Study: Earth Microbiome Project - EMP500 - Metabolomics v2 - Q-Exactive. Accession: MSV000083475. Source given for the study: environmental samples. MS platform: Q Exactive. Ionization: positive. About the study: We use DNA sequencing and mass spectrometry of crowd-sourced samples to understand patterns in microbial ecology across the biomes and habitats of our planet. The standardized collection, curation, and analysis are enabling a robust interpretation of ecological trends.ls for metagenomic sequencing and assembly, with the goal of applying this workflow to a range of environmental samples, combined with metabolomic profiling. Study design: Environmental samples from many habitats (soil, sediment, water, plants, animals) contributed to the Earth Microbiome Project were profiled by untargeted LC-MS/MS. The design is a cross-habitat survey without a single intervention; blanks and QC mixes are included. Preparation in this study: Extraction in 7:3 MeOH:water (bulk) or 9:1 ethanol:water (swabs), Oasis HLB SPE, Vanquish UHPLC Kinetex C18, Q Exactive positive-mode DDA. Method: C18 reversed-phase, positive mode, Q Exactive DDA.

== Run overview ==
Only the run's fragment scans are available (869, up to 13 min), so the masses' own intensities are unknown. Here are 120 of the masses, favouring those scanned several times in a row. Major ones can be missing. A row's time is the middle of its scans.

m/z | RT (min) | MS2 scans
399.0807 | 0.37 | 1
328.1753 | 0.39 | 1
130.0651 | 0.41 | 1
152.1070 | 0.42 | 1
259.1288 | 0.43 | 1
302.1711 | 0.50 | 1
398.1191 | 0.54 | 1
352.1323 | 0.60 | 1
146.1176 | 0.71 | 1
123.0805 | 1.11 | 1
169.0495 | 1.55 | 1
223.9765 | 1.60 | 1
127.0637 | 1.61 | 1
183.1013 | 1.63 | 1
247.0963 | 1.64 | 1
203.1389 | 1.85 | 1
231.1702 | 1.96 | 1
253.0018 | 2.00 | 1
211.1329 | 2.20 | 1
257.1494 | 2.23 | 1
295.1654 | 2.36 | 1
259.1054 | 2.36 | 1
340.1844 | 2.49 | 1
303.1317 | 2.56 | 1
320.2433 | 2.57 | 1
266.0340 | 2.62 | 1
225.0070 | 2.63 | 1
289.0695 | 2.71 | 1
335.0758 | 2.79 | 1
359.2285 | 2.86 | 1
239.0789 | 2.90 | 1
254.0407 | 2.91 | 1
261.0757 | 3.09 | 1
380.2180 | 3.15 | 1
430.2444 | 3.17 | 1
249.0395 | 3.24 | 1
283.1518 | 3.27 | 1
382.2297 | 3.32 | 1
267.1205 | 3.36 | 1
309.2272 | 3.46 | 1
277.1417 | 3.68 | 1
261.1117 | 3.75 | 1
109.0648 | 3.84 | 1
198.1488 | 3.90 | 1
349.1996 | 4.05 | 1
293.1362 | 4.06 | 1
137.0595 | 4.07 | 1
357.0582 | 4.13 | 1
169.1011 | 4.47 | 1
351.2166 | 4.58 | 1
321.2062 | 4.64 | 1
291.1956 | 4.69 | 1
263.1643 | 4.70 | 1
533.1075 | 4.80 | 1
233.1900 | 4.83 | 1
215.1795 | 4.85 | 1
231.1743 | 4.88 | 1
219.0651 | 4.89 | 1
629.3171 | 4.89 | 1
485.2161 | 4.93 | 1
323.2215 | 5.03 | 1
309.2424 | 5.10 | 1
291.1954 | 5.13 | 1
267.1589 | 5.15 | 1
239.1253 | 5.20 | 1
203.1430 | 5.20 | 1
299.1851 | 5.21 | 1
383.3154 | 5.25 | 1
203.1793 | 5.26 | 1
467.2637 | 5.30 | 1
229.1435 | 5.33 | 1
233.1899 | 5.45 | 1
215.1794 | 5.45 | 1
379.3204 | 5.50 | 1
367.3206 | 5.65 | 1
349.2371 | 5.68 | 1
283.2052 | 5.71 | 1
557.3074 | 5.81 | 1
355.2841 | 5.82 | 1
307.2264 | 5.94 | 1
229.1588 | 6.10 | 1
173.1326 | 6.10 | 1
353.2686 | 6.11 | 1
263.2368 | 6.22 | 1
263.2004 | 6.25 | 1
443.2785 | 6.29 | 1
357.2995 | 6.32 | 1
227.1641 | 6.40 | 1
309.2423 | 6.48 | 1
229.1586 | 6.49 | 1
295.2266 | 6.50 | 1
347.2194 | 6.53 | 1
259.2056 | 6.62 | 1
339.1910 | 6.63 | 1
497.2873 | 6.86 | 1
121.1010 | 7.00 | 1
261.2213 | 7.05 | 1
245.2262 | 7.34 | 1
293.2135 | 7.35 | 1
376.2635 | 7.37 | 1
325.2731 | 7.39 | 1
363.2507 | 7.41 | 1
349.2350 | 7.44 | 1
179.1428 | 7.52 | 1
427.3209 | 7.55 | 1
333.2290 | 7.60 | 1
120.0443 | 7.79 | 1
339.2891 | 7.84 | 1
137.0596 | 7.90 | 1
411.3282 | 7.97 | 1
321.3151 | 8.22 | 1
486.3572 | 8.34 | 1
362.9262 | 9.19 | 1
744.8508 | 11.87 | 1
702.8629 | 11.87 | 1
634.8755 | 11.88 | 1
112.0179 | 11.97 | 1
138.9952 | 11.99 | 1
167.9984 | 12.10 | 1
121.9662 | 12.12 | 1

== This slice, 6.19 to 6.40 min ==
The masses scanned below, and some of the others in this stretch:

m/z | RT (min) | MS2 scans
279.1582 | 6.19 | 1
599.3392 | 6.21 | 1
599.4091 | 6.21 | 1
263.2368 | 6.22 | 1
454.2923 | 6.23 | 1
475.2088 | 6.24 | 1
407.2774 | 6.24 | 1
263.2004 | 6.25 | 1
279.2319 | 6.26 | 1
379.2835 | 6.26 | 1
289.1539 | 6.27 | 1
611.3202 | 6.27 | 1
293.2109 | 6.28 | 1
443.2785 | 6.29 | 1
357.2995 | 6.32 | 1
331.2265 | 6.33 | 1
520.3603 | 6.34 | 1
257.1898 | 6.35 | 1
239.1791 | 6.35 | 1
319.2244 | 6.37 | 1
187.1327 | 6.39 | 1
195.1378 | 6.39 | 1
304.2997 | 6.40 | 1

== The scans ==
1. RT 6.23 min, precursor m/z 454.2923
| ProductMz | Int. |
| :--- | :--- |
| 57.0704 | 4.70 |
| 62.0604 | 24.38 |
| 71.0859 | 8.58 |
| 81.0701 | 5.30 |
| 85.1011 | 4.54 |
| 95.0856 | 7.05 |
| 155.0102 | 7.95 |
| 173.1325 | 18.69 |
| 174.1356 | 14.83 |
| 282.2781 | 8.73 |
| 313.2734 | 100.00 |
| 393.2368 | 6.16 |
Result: Level 3: LPE 16:0 | C21H44NO7P | [M+H]+.
Annotated peaks: 57.0704: C4H9+; 62.0604: C2H8NO+; 71.0859: C5H11+; 81.0701: C6H9+; 85.1011: C6H13+; 95.0856: C7H11+; 155.0102: C3H8O5P+; 173.1325: C13H17+; 282.2781: C18H36NO+; 313.2734: C19H37O3+

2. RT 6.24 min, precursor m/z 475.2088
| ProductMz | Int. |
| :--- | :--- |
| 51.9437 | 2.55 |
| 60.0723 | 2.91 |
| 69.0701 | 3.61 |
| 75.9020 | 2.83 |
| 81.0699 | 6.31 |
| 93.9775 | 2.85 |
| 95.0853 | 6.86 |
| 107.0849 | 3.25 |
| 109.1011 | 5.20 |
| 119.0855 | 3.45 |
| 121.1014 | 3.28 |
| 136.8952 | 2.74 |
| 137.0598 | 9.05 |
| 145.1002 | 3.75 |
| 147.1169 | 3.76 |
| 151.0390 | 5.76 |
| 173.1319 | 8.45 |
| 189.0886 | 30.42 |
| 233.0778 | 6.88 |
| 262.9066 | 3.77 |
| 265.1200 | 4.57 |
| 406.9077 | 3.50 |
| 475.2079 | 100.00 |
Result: Best ion formula, uncertain: C27H32NaO6+. This ion alone may not settle the call.
Annotated peaks: 69.0701: C5H9+; 81.0699: C6H9+; 95.0853: C7H11+; 107.0849: C8H11+; 109.1011: C8H13+; 119.0855: C9H11+; 137.0598: C8H9O2+; 145.1002: C11H13+; 147.1169: C11H15+; 151.0390: C8H7O3+; 173.1319: C13H17+; 189.0886: C10H14NaO2+; 233.0778: C11H14NaO4+; 265.1200: C16H18NaO2+; 475.2079: C27H32NaO6+ precursor

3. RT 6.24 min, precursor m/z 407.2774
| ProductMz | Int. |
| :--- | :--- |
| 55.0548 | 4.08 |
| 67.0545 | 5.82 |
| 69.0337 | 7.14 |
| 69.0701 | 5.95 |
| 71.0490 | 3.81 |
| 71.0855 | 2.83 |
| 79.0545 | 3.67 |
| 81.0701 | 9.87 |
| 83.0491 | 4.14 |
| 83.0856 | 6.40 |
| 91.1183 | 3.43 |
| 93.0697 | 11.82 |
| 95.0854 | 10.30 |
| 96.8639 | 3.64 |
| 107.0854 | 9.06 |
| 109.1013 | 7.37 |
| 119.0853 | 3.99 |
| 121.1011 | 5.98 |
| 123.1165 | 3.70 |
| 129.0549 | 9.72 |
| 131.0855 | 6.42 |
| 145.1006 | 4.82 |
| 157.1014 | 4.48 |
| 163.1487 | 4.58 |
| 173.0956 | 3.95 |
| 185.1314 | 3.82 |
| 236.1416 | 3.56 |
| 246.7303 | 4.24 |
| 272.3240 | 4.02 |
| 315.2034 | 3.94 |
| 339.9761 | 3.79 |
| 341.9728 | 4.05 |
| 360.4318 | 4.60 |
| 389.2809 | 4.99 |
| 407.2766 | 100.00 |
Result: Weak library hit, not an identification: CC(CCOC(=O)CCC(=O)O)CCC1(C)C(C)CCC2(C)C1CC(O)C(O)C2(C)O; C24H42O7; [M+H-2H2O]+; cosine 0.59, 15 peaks. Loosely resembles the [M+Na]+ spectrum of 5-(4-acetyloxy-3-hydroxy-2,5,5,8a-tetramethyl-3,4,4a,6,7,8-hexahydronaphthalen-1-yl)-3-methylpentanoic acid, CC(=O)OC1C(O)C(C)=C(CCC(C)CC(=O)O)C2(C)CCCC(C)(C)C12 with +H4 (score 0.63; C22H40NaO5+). Formula: undetermined. Fragments with one fitting formula: 173.0956 C12H13O+, 157.1014 C12H13+, 145.1006 C11H13+, 131.0855 C10H11+, 129.0549 C6H9O3+, 123.1165 C9H15+, 119.0853 C9H11+, 109.1013 C8H13+, 107.0854 C8H11+, 95.0854 C7H11+, 93.0697 C7H9+, 83.0856 C6H11+, 83.0491 C5H7O+, 81.0701 C6H9+, 79.0545 C6H7+, 71.0855 C5H11+, 71.0490 C4H7O+, 69.0701 C5H9+, 69.0337 C4H5O+, 67.0545 C5H7+.

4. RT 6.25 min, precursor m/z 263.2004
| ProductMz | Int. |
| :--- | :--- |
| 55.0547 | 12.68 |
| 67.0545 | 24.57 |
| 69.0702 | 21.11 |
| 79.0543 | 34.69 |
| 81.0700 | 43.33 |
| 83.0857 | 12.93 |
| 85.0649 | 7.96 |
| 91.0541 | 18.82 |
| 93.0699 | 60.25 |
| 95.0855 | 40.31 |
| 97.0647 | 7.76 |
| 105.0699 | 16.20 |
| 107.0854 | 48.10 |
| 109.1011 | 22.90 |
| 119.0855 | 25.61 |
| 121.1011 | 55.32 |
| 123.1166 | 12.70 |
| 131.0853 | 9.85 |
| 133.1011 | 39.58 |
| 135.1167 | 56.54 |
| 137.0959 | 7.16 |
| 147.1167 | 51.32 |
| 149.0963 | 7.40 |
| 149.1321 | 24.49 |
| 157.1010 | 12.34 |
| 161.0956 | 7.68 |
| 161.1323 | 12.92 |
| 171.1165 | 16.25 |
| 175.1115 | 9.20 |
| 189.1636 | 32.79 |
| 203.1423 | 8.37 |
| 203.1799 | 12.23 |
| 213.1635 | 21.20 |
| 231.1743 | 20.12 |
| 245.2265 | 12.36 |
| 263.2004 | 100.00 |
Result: The ion is C17H27O2+.
Annotated peaks: 55.0547: C4H7+; 67.0545: C5H7+; 69.0702: C5H9+; 79.0543: C6H7+; 81.0700: C6H9+; 83.0857: C6H11+; 85.0649: C5H9O+; 91.0541: C7H7+; 93.0699: C7H9+; 95.0855: C7H11+; 97.0647: C6H9O+; 105.0699: C8H9+; 107.0854: C8H11+; 109.1011: C8H13+; 119.0855: C9H11+; 123.1166: C9H15+; 131.0853: C10H11+; 135.1167: C10H15+; 137.0959: C9H13O+; 147.1167: C11H15+; 149.0963: C10H13O+; 149.1321: C11H17+; 161.0956: C11H13O+; 161.1323: C12H17+; 175.1115: C12H15O+; 189.1636: C14H21+; 203.1423: C14H19O+; 203.1799: C15H23+; 213.1635: C16H21+; 231.1743: C16H23O+; 263.2004: C17H27O2+ precursor

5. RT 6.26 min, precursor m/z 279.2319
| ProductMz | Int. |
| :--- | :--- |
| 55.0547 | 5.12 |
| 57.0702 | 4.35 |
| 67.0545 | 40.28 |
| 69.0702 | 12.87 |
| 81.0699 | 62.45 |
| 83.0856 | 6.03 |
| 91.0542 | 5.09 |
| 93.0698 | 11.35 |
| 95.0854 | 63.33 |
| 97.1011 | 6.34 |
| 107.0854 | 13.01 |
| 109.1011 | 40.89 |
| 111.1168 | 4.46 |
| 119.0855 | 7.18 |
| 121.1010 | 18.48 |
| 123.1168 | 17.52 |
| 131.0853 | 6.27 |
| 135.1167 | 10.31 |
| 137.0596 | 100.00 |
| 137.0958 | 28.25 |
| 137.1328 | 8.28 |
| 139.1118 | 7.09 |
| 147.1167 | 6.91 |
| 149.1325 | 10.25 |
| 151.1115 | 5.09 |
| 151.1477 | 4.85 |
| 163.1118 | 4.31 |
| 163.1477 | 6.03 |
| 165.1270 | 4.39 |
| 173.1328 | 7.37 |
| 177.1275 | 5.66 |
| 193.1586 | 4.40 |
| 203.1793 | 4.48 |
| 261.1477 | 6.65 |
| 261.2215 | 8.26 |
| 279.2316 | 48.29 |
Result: Likely the lipid FA 18:3 (C18H30O2, [M+H]+).
Annotated peaks: 55.0547: C4H7+; 57.0702: C4H9+; 67.0545: C5H7+; 69.0702: C5H9+; 81.0699: C6H9+; 83.0856: C6H11+; 91.0542: C7H7+; 93.0698: C7H9+; 95.0854: C7H11+; 97.1011: C7H13+; 107.0854: C8H11+; 109.1011: C8H13+; 111.1168: C8H15+; 119.0855: C9H11+; 123.1168: C9H15+; 131.0853: C10H11+; 135.1167: C10H15+; 137.0596: C8H9O2+; 137.0958: C9H13O+; 137.1328: C10H17+; 139.1118: C9H15O+; 147.1167: C11H15+; 149.1325: C11H17+; 151.1115: C10H15O+; 151.1477: C11H19+; 163.1118: C11H15O+; 163.1477: C12H19+; 165.1270: C11H17O+; 177.1275: C12H17O+; 193.1586: C13H21O+; 203.1793: C15H23+; 261.2215: C18H29O+; 279.2316: C18H31O2+ precursor

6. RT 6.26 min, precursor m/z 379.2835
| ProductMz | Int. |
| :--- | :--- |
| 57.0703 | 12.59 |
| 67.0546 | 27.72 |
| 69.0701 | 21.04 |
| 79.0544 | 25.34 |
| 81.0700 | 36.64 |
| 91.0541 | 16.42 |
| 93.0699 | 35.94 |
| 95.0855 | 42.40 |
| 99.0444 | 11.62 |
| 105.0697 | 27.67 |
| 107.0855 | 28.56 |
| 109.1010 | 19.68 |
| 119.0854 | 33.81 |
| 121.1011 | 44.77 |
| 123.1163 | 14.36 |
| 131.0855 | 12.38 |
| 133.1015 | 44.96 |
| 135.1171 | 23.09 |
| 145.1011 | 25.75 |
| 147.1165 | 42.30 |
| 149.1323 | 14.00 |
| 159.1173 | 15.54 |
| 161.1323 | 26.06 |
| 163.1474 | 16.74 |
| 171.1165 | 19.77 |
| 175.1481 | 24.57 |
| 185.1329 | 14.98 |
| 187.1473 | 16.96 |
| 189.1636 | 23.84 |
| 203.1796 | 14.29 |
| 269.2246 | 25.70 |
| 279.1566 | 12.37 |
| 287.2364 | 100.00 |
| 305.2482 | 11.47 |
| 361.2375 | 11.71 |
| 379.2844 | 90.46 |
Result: C23H39O4+; most likely C23H38O4 as [M+H]+. No structure assigned. Class: Glycerolipids.
Annotated peaks: 57.0703: C4H9+; 67.0546: C5H7+; 69.0701: C5H9+; 79.0544: C6H7+; 81.0700: C6H9+; 91.0541: C7H7+; 93.0699: C7H9+; 95.0855: C7H11+; 99.0444: C5H7O2+; 105.0697: C8H9+; 107.0855: C8H11+; 109.1010: C8H13+; 119.0854: C9H11+; 123.1163: C9H15+; 131.0855: C10H11+; 135.1171: C10H15+; 145.1011: C11H13+; 147.1165: C11H15+; 149.1323: C11H17+; 159.1173: C12H15+; 161.1323: C12H17+; 163.1474: C12H19+; 171.1165: C13H15+; 175.1481: C13H19+; 185.1329: C14H17+; 187.1473: C14H19+; 189.1636: C14H21+; 203.1796: C15H23+; 287.2364: C20H31O+; 305.2482: C20H33O2+; 379.2844: C23H39O4+ precursor

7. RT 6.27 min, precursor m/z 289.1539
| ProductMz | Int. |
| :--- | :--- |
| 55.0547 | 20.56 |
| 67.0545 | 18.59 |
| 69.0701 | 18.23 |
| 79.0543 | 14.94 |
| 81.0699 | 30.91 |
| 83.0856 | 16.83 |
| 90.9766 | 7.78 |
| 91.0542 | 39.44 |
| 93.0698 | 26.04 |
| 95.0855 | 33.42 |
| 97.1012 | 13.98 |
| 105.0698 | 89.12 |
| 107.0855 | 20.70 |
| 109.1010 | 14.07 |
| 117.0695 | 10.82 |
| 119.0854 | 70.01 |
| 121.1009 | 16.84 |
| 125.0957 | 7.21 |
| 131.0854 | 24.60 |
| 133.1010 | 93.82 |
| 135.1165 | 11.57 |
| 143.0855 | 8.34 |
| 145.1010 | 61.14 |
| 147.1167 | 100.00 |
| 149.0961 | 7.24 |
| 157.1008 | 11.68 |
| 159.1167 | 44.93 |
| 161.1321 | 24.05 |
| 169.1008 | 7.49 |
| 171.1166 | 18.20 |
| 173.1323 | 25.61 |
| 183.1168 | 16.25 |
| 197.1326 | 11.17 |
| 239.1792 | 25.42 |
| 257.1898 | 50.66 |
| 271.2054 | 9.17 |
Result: [M+Na]+ of C12H27O4P, probably Tributyl phosphate, CCCCOP(=O)(OCCCC)OCCCC. A better scan would help confirm this.
Possible structures for C12H27O4P [M+Na]+ (probability): Tributyl phosphate, CCCCOP(=O)(OCCCC)OCCCC (0.73); something else (0.27)
Annotated peaks: 55.0547: C4H7+; 67.0545: C5H7+; 69.0701: C5H9+; 79.0543: C6H7+; 81.0699: C6H9+; 83.0856: C6H11+; 91.0542: C7H7+; 93.0698: C7H9+; 95.0855: C7H11+; 97.1012: C7H13+; 105.0698: C8H9+; 107.0855: C8H11+; 109.1010: C8H13+; 117.0695: C9H9+; 119.0854: C9H11+; 125.0957: C8H13O+; 131.0854: C10H11+; 135.1165: C10H15+; 145.1010: C11H13+; 147.1167: C11H15+; 149.0961: C10H13O+

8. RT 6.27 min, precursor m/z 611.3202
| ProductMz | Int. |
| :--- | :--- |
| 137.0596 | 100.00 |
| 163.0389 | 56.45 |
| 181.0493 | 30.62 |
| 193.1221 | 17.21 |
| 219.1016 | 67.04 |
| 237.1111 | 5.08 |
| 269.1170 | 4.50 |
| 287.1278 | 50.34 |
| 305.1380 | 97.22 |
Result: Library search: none. Tentative formulas, best first: C35H47O9+ 0.43. Fragments with one fitting formula: 137.0596 C8H9O2+.

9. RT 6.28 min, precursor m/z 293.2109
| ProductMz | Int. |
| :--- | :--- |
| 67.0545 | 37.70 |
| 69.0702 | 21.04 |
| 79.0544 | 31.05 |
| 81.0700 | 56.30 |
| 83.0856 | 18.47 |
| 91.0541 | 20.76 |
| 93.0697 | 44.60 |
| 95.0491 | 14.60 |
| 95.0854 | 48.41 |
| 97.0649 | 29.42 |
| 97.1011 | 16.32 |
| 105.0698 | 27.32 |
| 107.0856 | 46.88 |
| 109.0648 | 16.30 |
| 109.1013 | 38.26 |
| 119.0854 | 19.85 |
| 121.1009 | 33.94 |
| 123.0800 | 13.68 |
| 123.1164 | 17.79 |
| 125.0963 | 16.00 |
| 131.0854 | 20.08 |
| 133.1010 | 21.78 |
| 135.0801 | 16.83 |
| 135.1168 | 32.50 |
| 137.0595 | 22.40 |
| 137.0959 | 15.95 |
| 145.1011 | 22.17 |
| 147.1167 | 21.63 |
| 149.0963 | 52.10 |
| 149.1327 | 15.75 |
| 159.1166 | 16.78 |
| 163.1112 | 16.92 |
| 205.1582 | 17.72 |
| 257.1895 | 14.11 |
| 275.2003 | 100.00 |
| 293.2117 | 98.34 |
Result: The ion is C18H29O3+. Class: Fatty Acyls.
Annotated peaks: 67.0545: C5H7+; 69.0702: C5H9+; 79.0544: C6H7+; 81.0700: C6H9+; 83.0856: C6H11+; 91.0541: C7H7+; 93.0697: C7H9+; 95.0491: C6H7O+; 95.0854: C7H11+; 97.0649: C6H9O+; 97.1011: C7H13+; 105.0698: C8H9+; 107.0856: C8H11+; 109.0648: C7H9O+; 109.1013: C8H13+; 119.0854: C9H11+; 123.0800: C8H11O+; 123.1164: C9H15+; 125.0963: C8H13O+; 131.0854: C10H11+; 135.0801: C9H11O+; 135.1168: C10H15+; 137.0595: C8H9O2+; 137.0959: C9H13O+; 145.1011: C11H13+; 147.1167: C11H15+; 149.0963: C10H13O+; 149.1327: C11H17+; 159.1166: C12H15+; 163.1112: C11H15O+; 205.1582: C14H21O+; 257.1895: C18H25O+; 275.2003: C18H27O2+; 293.2117: C18H29O3+ precursor

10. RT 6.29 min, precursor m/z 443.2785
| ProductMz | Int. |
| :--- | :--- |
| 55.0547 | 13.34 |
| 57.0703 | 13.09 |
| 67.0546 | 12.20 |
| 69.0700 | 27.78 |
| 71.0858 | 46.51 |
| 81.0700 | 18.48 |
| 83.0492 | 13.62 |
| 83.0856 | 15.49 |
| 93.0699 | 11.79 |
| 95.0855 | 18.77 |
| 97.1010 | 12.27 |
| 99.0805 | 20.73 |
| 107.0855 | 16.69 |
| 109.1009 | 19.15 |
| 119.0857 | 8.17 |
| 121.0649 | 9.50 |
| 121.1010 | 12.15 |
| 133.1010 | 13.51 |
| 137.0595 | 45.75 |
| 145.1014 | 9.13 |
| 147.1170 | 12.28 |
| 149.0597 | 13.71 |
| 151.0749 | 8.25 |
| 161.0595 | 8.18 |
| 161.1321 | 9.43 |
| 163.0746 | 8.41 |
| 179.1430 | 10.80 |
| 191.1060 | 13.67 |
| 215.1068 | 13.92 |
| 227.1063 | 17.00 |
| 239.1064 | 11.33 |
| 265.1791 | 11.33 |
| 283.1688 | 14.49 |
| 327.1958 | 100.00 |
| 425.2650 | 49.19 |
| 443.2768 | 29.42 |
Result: The ion is C27H39O5+.
Annotated peaks: 55.0547: C4H7+; 57.0703: C4H9+; 67.0546: C5H7+; 69.0700: C5H9+; 71.0858: C5H11+; 81.0700: C6H9+; 83.0492: C5H7O+; 83.0856: C6H11+; 93.0699: C7H9+; 95.0855: C7H11+; 97.1010: C7H13+; 99.0805: C6H11O+; 107.0855: C8H11+; 109.1009: C8H13+; 119.0857: C9H11+; 121.0649: C8H9O+; 137.0595: C8H9O2+; 145.1014: C11H13+; 147.1170: C11H15+; 149.0597: C9H9O2+; 151.0749: C9H11O2+; 161.0595: C10H9O2+; 161.1321: C12H17+; 163.0746: C10H11O2+; 179.1430: C12H19O+; 191.1060: C12H15O2+; 215.1068: C14H15O2+; 227.1063: C15H15O2+; 239.1064: C16H15O2+; 265.1791: C16H25O3+; 283.1688: C19H23O2+; 327.1958: C21H27O3+; 443.2768: C27H39O5+ precursor

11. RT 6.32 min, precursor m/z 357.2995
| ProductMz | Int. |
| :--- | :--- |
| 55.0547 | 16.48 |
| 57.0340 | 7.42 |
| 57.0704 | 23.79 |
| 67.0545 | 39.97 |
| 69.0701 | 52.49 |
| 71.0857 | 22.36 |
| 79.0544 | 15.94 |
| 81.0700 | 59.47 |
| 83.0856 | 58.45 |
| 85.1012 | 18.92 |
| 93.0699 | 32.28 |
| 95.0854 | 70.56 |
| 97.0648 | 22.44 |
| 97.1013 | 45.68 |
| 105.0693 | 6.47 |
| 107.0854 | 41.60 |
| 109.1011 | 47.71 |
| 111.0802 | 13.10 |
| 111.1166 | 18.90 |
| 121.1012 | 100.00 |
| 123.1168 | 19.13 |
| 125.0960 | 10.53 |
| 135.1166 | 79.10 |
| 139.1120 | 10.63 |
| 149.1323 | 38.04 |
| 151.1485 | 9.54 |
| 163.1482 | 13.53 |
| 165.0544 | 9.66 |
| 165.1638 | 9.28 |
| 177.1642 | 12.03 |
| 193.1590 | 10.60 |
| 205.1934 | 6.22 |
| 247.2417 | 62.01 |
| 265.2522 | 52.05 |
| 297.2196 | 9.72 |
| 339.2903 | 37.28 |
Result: [M+H]+ of MG 18:1, C21H40O4.
Annotated peaks: 55.0547: C4H7+; 57.0340: C3H5O+; 57.0704: C4H9+; 67.0545: C5H7+; 69.0701: C5H9+; 71.0857: C5H11+; 79.0544: C6H7+; 81.0700: C6H9+; 83.0856: C6H11+; 85.1012: C6H13+; 93.0699: C7H9+; 95.0854: C7H11+; 97.0648: C6H9O+; 97.1013: C7H13+; 105.0693: C8H9+; 107.0854: C8H11+; 109.1011: C8H13+; 111.0802: C7H11O+; 111.1166: C8H15+; 123.1168: C9H15+; 125.0960: C8H13O+; 135.1166: C10H15+; 139.1120: C9H15O+; 149.1323: C11H17+; 151.1485: C11H19+; 163.1482: C12H19+; 165.1638: C12H21+; 177.1642: C13H21+; 193.1590: C13H21O+; 247.2417: C18H31+; 265.2522: C18H33O+

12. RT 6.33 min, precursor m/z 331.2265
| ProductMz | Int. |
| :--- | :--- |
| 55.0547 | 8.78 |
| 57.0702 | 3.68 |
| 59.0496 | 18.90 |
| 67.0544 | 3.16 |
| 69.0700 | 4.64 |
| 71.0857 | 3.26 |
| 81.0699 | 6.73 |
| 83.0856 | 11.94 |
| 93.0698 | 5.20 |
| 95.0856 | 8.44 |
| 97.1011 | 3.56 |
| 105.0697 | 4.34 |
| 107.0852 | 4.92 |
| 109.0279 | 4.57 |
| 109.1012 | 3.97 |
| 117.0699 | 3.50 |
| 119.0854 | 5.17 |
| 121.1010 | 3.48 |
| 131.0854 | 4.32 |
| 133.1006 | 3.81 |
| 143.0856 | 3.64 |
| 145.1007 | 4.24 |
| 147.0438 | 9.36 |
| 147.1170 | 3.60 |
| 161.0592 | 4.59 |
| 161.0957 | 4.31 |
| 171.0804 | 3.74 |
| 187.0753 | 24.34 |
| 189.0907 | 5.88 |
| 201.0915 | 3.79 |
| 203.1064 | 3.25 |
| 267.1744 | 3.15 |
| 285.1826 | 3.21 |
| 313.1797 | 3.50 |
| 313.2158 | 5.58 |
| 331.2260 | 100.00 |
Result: The ion is C21H31O3+.
Annotated peaks: 55.0547: C4H7+; 57.0702: C4H9+; 59.0496: C3H7O+; 67.0544: C5H7+; 69.0700: C5H9+; 71.0857: C5H11+; 81.0699: C6H9+; 83.0856: C6H11+; 93.0698: C7H9+; 95.0856: C7H11+; 97.1011: C7H13+; 105.0697: C8H9+; 107.0852: C8H11+; 109.0279: C6H5O2+; 109.1012: C8H13+; 117.0699: C9H9+; 119.0854: C9H11+; 131.0854: C10H11+; 143.0856: C11H11+; 145.1007: C11H13+; 147.0438: C9H7O2+; 147.1170: C11H15+; 161.0592: C10H9O2+; 161.0957: C11H13O+; 171.0804: C12H11O+; 187.0753: C12H11O2+; 189.0907: C12H13O2+; 201.0915: C13H13O2+; 203.1064: C13H15O2+; 267.1744: C19H23O+; 313.2158: C21H29O2+; 331.2260: C21H31O3+ precursor

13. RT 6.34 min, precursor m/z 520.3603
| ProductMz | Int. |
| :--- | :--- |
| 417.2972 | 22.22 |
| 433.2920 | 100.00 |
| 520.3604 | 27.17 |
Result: Best ion formula, uncertain: C28H51NNaO6+. A better scan would help confirm this.
Annotated peaks: 417.2972: C24H42NaO4+; 433.2920: C24H42NaO5+; 520.3604: C28H51NNaO6+ precursor

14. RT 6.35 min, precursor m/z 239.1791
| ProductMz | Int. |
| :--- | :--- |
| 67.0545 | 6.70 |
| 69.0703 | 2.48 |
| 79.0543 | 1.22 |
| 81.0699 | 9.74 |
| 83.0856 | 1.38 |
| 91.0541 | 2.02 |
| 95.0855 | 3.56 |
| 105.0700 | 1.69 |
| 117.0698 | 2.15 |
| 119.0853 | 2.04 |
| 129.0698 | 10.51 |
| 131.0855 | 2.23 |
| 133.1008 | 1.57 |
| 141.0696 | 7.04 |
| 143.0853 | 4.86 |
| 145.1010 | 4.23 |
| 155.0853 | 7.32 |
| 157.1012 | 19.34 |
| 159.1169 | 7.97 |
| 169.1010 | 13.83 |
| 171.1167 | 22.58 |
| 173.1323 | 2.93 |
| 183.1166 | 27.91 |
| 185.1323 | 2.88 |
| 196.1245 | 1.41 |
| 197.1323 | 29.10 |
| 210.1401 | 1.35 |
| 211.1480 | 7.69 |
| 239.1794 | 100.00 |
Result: The ion is C18H23+.
Annotated peaks: 67.0545: C5H7+; 69.0703: C5H9+; 79.0543: C6H7+; 81.0699: C6H9+; 83.0856: C6H11+; 91.0541: C7H7+; 95.0855: C7H11+; 105.0700: C8H9+; 117.0698: C9H9+; 119.0853: C9H11+; 129.0698: C10H9+; 131.0855: C10H11+; 141.0696: C11H9+; 143.0853: C11H11+; 145.1010: C11H13+; 155.0853: C12H11+; 157.1012: C12H13+; 159.1169: C12H15+; 169.1010: C13H13+; 171.1167: C13H15+; 173.1323: C13H17+; 183.1166: C14H15+; 185.1323: C14H17+; 197.1323: C15H17+; 211.1480: C16H19+; 239.1794: C18H23+ precursor

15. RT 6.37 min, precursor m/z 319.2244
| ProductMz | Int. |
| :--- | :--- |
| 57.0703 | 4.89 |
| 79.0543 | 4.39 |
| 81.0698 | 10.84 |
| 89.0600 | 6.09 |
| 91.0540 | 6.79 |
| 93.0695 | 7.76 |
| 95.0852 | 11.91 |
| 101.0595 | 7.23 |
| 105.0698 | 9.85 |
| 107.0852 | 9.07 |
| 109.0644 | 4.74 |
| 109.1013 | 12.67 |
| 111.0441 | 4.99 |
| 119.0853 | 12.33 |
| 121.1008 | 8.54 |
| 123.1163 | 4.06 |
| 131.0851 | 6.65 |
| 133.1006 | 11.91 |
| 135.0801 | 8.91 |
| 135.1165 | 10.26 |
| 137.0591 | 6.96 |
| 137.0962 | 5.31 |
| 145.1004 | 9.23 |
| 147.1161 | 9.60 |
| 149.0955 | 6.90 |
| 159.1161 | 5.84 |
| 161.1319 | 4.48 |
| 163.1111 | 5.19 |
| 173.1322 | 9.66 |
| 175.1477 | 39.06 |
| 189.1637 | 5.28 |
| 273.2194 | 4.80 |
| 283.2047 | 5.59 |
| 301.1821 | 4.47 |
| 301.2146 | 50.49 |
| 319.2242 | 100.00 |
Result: Best ion formula, uncertain: C18H32NaO3+.
Annotated peaks: 57.0703: C4H9+; 79.0543: C6H7+; 81.0698: C6H9+; 91.0540: C7H7+; 93.0695: C7H9+; 95.0852: C7H11+; 101.0595: C5H9O2+; 105.0698: C8H9+; 107.0852: C8H11+; 109.0644: C7H9O+; 109.1013: C8H13+; 111.0441: C6H7O2+; 119.0853: C9H11+; 123.1163: C9H15+; 131.0851: C10H11+; 135.0801: C9H11O+; 135.1165: C10H15+; 137.0591: C8H9O2+; 137.0962: C9H13O+; 145.1004: C11H13+; 147.1161: C11H15+; 149.0955: C10H13O+; 159.1161: C12H15+; 161.1319: C12H17+; 163.1111: C11H15O+; 173.1322: C13H17+; 175.1477: C13H19+; 189.1637: C14H21+; 273.2194: C17H30NaO+; 319.2242: C18H32NaO3+ precursor

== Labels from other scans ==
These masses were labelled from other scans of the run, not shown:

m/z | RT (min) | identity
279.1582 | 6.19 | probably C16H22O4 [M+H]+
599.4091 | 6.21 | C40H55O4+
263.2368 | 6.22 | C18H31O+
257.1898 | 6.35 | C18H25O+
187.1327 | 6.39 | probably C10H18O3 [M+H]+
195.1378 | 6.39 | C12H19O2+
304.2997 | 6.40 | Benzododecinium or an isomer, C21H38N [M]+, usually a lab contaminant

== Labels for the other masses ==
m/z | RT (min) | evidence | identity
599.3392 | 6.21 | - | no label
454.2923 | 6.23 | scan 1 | LPE 16:0, C21H44NO7P [M+H]+
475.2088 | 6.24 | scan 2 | tentatively C27H32NaO6+
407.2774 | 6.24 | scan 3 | no label
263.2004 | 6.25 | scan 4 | C17H27O2+
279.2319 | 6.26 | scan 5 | likely FA 18:3, C18H30O2 [M+H]+
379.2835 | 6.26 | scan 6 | probably C23H38O4 [M+H]+
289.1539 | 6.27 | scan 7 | likely Tributyl phosphate, C12H27O4P [M+Na]+, usually a lab contaminant
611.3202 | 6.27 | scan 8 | no label
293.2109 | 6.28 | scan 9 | C18H29O3+
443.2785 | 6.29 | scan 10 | C27H39O5+
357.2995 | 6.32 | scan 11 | MG 18:1, C21H40O4 [M+H]+
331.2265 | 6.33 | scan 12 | C21H31O3+
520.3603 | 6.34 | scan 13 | tentatively C28H51NNaO6+
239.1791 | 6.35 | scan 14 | C18H23+
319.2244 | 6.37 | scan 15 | tentatively C18H32NaO3+